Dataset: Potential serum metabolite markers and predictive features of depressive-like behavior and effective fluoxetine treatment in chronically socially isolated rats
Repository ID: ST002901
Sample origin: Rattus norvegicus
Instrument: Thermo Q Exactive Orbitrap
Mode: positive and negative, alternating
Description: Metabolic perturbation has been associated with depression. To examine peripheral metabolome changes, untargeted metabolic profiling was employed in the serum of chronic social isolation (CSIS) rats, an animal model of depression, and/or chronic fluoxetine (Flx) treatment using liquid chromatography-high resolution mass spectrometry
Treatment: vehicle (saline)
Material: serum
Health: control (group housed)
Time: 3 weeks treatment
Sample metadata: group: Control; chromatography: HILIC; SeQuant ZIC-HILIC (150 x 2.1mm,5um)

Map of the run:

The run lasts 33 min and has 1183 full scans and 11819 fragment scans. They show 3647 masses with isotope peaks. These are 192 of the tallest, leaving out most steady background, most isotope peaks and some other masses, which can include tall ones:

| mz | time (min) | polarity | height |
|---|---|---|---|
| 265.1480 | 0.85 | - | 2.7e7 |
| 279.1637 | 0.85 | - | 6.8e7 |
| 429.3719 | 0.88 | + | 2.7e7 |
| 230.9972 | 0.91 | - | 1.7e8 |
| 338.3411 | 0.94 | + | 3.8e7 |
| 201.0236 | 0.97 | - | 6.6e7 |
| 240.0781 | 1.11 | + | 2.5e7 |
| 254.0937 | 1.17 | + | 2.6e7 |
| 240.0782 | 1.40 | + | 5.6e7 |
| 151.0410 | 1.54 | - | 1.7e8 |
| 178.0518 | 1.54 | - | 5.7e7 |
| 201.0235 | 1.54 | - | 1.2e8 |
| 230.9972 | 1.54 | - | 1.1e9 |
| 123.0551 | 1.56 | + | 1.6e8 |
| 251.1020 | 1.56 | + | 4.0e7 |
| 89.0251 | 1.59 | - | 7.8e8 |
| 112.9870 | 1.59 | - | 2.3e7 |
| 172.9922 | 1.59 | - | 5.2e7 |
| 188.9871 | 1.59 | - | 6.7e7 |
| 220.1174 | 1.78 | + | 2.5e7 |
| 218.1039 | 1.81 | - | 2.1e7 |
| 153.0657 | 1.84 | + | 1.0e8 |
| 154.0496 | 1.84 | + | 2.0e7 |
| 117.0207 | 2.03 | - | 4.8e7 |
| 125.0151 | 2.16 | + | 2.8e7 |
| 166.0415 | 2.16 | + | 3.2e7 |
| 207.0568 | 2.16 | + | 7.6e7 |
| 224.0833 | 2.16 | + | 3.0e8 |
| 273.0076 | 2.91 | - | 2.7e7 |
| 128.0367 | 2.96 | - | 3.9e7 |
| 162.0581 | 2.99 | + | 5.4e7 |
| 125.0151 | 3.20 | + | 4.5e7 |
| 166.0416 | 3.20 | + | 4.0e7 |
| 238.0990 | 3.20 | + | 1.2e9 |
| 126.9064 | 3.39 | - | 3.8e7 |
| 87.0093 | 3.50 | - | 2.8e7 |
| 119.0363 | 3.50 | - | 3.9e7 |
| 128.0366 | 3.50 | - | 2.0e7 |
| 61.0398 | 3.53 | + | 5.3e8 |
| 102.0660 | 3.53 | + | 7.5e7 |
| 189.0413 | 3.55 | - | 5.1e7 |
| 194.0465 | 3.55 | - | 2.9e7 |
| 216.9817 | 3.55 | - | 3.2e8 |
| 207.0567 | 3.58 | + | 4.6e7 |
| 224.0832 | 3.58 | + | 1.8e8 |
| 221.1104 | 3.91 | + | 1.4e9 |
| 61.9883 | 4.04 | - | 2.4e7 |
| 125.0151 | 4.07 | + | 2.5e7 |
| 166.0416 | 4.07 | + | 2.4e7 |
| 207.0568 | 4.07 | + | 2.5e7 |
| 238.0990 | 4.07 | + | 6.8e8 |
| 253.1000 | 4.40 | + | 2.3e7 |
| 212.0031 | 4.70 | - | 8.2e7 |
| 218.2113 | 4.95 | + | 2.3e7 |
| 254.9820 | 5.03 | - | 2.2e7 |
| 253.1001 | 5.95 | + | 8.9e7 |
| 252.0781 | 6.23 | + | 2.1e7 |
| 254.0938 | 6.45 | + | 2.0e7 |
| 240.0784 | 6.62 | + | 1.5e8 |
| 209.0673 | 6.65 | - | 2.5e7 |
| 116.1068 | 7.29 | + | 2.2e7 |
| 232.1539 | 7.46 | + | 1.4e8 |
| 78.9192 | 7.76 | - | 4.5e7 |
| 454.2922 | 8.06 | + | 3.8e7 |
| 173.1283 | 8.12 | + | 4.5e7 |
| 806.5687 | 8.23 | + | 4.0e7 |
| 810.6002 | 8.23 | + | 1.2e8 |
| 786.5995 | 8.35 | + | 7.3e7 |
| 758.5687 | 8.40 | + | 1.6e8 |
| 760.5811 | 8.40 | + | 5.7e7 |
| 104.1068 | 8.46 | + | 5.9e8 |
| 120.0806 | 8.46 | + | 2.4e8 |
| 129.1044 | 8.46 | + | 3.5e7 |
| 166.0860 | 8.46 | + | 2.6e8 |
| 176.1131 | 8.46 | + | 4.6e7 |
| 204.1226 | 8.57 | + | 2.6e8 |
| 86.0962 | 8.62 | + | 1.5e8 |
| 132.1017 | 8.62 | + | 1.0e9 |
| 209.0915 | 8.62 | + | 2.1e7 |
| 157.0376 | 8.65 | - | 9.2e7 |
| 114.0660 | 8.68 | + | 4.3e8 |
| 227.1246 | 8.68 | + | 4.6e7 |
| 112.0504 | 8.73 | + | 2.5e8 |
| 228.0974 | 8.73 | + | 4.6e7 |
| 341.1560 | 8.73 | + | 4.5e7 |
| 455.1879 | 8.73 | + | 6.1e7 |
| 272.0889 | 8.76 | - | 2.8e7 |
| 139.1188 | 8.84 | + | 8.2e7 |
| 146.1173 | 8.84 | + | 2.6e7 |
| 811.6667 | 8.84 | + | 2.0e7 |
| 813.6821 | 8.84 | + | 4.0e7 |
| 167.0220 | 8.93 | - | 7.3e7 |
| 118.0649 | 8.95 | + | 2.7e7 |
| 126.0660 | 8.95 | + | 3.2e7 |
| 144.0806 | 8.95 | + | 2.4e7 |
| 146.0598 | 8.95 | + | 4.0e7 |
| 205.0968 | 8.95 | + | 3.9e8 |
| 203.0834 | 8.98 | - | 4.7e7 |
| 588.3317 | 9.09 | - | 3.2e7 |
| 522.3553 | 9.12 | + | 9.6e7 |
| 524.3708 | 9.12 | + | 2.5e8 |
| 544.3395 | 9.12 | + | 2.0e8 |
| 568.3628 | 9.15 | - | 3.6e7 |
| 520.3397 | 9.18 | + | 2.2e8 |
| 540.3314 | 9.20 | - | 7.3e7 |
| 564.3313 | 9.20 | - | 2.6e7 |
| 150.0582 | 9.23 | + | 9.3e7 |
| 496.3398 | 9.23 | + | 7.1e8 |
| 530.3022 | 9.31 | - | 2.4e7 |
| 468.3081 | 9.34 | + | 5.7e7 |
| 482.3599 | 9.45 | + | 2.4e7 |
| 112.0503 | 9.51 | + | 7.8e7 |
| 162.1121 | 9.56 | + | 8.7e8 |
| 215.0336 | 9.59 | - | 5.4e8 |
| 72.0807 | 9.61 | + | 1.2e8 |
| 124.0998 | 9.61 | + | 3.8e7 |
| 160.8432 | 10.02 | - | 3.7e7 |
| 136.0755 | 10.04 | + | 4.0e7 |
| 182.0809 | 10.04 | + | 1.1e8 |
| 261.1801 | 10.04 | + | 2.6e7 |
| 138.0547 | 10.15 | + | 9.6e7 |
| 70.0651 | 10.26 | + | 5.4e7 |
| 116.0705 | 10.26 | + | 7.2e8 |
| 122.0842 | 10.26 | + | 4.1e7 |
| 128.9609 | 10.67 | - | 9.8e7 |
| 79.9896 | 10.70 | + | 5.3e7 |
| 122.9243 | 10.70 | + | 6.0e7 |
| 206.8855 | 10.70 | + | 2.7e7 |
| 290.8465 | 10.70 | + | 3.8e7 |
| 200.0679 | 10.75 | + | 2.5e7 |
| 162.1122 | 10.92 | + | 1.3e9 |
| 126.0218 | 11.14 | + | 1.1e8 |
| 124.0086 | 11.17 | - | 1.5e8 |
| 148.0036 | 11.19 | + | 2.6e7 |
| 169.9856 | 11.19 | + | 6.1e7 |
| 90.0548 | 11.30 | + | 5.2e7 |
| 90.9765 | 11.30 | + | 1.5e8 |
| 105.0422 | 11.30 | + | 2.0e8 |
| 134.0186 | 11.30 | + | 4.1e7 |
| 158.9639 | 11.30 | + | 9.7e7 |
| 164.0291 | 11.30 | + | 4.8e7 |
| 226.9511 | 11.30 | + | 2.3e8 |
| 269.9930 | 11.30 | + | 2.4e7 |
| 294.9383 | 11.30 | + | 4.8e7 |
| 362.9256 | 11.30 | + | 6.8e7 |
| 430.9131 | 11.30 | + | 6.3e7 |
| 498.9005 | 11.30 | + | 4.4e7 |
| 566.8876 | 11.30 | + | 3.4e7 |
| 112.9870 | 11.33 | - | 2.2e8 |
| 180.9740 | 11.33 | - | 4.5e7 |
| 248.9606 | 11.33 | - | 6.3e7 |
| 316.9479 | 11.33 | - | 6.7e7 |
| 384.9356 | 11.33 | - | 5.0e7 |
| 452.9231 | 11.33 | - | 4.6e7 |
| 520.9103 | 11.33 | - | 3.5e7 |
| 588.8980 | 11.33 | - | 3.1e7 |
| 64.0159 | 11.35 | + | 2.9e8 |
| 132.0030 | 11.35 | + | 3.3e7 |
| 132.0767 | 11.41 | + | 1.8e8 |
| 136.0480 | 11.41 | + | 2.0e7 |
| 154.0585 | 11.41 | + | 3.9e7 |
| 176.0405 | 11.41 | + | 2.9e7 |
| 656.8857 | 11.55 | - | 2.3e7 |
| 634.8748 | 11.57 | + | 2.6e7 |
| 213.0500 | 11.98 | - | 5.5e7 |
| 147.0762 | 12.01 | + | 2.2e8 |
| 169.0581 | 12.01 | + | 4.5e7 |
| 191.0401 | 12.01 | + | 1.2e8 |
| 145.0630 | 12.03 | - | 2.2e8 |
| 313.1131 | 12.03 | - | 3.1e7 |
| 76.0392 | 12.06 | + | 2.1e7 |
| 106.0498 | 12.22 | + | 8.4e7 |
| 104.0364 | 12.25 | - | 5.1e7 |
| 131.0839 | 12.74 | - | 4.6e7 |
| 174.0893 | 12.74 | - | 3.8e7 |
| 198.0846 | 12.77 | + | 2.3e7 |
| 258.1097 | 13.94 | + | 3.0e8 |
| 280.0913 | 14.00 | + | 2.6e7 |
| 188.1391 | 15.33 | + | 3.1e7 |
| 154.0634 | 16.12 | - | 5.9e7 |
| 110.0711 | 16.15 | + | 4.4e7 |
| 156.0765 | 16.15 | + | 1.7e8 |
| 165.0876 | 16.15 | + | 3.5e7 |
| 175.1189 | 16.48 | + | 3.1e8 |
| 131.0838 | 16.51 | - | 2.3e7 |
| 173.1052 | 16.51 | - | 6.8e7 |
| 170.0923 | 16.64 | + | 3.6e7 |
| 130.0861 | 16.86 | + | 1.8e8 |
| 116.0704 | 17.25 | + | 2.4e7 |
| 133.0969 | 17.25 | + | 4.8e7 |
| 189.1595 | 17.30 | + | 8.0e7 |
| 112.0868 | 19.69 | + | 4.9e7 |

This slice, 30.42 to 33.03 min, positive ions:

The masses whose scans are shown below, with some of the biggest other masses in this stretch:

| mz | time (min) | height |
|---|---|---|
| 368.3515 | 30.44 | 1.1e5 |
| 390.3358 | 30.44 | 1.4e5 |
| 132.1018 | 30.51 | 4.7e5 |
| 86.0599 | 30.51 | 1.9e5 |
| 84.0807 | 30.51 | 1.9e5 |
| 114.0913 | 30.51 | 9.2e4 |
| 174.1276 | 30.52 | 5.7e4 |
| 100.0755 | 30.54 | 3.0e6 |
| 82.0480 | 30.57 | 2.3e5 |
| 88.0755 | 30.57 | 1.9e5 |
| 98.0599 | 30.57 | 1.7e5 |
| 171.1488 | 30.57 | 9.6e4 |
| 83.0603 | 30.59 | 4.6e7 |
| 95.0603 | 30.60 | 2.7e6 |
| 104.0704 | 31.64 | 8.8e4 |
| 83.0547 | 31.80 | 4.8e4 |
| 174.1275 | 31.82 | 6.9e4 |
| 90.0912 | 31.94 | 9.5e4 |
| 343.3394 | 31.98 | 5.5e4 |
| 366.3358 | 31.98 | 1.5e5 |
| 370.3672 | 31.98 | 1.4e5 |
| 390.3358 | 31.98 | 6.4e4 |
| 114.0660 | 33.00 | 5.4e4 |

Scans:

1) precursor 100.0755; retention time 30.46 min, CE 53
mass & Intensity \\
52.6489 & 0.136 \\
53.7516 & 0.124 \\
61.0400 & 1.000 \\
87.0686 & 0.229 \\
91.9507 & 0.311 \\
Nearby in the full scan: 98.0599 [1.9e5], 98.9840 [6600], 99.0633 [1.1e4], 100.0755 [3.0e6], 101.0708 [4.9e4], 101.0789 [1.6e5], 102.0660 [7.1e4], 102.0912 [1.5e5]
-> Best ion formula, uncertain: C5H10NO+. A better scan would help confirm this. Some main peaks are unassigned, so the spectrum may be mixed.

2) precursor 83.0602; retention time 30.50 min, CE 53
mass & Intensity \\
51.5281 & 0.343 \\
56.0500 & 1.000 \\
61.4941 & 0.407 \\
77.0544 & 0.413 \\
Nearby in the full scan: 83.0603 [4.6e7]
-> Ion formula C4H7N2+; adduct and structure open. A better scan would help confirm this. Some main peaks are unassigned, so the spectrum may be mixed.

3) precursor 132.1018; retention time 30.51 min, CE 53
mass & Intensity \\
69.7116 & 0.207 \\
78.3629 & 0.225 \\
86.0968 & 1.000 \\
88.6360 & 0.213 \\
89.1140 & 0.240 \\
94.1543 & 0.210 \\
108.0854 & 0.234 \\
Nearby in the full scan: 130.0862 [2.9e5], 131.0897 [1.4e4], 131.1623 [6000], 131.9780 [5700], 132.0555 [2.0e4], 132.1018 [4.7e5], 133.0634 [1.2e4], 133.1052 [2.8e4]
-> Ion C6H14NO2+, likely [M+H]+ of C6H13NO2; structure open. Some main peaks are unassigned, so the spectrum may be mixed.

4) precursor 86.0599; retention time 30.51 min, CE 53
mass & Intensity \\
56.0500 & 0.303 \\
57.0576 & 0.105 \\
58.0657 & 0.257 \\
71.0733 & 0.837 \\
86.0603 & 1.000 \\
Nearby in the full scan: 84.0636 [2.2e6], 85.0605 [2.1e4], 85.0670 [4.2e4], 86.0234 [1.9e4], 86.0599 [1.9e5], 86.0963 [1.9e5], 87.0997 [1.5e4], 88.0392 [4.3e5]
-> Ion C4H8NO+, likely [M+H]+ of C4H7NO; structure open. The spectrum may be mixed.

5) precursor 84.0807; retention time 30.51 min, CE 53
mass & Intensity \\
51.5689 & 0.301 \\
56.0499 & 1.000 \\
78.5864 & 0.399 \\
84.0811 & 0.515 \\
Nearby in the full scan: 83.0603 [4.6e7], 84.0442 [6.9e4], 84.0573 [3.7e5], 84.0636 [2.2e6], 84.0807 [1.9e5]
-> Ion formula C5H10N+; adduct and structure open. A better scan would help confirm this. Confidence 0.98. The spectrum may be mixed.
Candidates for C5H11NO [M+H-H2O]+, with the chance of each: N-Butylformamide, CCCCNC=O, p=0.16; Diethylformamide, CCN(C=O)CC, p=0.03; other, p=0.81
Assigned peaks: 56.0499 C3H6N+; 84.0811 C5H10N+ precursor

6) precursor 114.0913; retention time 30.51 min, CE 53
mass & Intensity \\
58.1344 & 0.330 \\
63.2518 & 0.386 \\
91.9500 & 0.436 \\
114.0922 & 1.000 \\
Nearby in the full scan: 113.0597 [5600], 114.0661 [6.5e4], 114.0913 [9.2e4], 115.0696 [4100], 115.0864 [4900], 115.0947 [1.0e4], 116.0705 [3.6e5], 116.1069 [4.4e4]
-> Best ion formula, uncertain: C6H12NO+. A better scan would help confirm this. Some main peaks are unassigned, so the spectrum may be mixed.

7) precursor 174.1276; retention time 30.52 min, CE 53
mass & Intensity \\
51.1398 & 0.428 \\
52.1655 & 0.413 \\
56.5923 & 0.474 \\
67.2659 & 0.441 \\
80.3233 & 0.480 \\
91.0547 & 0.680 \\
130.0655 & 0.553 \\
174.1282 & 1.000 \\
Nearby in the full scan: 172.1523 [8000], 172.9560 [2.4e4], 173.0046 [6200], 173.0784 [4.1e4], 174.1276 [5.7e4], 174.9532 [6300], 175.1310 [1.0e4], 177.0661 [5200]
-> Ion formula C12H16N+; adduct and structure open. A better scan would help confirm this. Some main peaks are unassigned, so the spectrum may be mixed.

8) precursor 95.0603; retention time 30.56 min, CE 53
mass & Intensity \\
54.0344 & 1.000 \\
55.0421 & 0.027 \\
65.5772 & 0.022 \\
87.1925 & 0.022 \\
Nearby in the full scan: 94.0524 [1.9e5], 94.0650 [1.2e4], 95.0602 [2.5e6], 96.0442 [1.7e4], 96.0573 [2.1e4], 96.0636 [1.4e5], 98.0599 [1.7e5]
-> Ion formula C5H7N2+; adduct and structure open. Confidence 0.96.
Assigned peaks: 54.0344 C3H4N+

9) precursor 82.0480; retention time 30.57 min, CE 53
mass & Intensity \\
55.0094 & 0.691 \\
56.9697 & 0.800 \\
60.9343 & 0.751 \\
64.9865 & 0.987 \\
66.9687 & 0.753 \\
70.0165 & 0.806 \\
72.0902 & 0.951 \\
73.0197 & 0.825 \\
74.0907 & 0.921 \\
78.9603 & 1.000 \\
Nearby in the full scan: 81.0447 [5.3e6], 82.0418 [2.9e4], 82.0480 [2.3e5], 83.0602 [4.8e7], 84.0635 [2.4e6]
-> Ion formula C4H5N2+; adduct and structure open. What was isolated is the M+1 isotope of that ion.

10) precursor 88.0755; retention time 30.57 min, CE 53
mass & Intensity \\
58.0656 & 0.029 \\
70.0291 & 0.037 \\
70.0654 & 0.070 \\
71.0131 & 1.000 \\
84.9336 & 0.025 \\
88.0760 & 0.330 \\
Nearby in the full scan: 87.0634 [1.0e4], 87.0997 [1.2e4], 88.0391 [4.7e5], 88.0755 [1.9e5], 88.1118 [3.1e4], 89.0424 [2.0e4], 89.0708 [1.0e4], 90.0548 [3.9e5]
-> Best ion formula, uncertain: C4H10NO+. Some main peaks are unassigned, so the spectrum may be mixed. The spectrum may be mixed.

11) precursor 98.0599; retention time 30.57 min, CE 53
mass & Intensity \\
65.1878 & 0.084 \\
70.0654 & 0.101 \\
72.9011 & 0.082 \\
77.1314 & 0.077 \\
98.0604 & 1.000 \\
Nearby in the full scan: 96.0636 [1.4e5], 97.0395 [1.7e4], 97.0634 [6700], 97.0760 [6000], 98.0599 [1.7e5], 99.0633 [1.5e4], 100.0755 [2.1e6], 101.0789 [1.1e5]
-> Ion formula C5H8NO+; adduct and structure open. A better scan would help confirm this.

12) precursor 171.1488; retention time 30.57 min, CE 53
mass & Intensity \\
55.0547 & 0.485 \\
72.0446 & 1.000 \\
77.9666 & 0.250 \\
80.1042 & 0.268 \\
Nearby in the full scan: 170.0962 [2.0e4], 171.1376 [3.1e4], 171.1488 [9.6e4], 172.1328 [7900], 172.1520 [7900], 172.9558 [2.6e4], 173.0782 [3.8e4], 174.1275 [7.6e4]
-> Ion C9H19N2O+, likely [M+H]+ of C9H18N2O; structure open. Confidence 0.73.
Candidates for C9H18N2O [M+H]+, with the chance of each: 3-Cyclohexyl-1,1-dimethylurea, CN(C)C(=O)NC1CCCCC1, p=0.13; other, p=0.87
Assigned peaks: 55.0547 C4H7+; 72.0446 C3H6NO+

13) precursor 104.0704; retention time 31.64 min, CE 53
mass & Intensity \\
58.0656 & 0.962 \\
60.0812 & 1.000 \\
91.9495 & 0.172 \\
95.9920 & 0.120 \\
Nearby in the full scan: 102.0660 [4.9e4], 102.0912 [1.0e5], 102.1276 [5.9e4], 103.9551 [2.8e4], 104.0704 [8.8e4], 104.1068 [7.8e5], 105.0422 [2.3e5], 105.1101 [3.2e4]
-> Ion C4H10NO2+, likely [M+H]+ of C4H9NO2; structure open. Confidence 0.93.
Candidates for C4H9NO2 [M+H]+, with the chance of each: N-Ethylglycine, CCNCC(=O)O, p=0.33; Dimethylglycine, CN(C)CC(=O)O, p=0.10; 3-amino-1-hydroxybutan-2-one, CC(N)C(=O)CO, p=0.05; other, p=0.52
Assigned peaks: 58.0656 C3H8N+; 60.0812 C3H10N+

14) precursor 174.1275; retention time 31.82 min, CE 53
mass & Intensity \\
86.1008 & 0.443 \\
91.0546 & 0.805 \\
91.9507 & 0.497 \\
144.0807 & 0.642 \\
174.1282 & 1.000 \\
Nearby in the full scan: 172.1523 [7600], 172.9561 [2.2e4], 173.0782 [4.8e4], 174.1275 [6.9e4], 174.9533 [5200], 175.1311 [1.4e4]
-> Ion formula C12H16N+; adduct and structure open. Confidence 0.99.
Assigned peaks: 91.0546 C7H7+; 144.0807 C10H10N+; 174.1282 C12H16N+ precursor

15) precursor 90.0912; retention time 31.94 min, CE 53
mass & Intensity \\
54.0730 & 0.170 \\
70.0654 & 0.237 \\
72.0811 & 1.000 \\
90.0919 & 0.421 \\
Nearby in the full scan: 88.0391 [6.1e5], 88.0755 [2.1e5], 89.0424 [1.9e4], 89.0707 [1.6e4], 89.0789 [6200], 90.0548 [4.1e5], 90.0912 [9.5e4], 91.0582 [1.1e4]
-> Ion C4H12NO+, likely [M+H]+ of C4H11NO; structure open. Confidence 0.90.
Candidates for C4H11NO [M+H]+, with the chance of each: Dimethylethanolamine, CN(C)CCO, p=0.41; 2-(ethylamino)ethanol, CCNCCO, p=0.11; propan-2-yloxymethanamine, CC(C)OCN, p=0.04; other, p=0.44
Assigned peaks: 72.0811 C4H10N+; 90.0919 C4H12NO+ precursor

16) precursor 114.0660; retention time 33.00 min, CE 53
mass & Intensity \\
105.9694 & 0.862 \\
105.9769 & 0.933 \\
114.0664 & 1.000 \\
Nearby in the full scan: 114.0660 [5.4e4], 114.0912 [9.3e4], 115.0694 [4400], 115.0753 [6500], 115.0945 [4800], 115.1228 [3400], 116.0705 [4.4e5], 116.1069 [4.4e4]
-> Best ion formula, uncertain: C4H8N3O+. A better scan would help confirm this. The spectrum may be mixed.

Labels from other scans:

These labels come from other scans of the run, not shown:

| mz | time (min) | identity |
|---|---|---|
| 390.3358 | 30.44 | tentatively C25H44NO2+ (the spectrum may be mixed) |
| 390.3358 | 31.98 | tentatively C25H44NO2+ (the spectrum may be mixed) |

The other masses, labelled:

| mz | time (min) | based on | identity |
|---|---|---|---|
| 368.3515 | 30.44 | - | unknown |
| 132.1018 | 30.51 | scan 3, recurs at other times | probably C6H13NO2 [M+H]+ (the spectrum may be mixed) (perhaps background, or a peak's tail) |
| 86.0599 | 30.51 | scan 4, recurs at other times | probably C4H7NO [M+H]+ (the spectrum may be mixed) (perhaps background, or a peak's tail) |
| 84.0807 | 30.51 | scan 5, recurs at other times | probably C5H10N+ (the spectrum may be mixed) (perhaps background, or a peak's tail) |
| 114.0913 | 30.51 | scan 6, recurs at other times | tentatively C6H12NO+ (the spectrum may be mixed) (perhaps background, or a peak's tail) |
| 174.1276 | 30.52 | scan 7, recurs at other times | probably C12H16N+ (the spectrum may be mixed) (perhaps background, or a peak's tail) |
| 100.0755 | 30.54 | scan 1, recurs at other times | tentatively C5H10NO+ (the spectrum may be mixed) (perhaps background, or a peak's tail) |
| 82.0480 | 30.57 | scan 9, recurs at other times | perhaps an isotope peak of C4H5N2+ (perhaps background, or a peak's tail) |
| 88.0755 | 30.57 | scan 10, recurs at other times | tentatively C4H10NO+ (the spectrum may be mixed) (perhaps background, or a peak's tail) |
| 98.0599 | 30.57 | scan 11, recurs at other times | probably C5H8NO+ (perhaps background, or a peak's tail) |
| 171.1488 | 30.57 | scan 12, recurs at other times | probably C9H18N2O [M+H]+ (perhaps background, or a peak's tail) |
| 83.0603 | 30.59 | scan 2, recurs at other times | probably C4H7N2+ (the spectrum may be mixed) (perhaps background, or a peak's tail) |
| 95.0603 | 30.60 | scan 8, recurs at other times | C5H7N2+ (perhaps background, or a peak's tail) |
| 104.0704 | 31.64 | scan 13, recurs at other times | probably C4H9NO2 [M+H]+ (perhaps background, or a peak's tail) |
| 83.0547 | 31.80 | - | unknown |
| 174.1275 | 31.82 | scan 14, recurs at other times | C12H16N+ (perhaps background, or a peak's tail) |
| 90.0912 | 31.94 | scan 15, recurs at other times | probably C4H11NO [M+H]+ (perhaps background, or a peak's tail) |
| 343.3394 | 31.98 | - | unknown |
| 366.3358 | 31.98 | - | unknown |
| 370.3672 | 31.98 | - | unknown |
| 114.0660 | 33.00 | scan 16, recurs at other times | tentatively C4H8N3O+ (the spectrum may be mixed) (perhaps background, or a peak's tail) |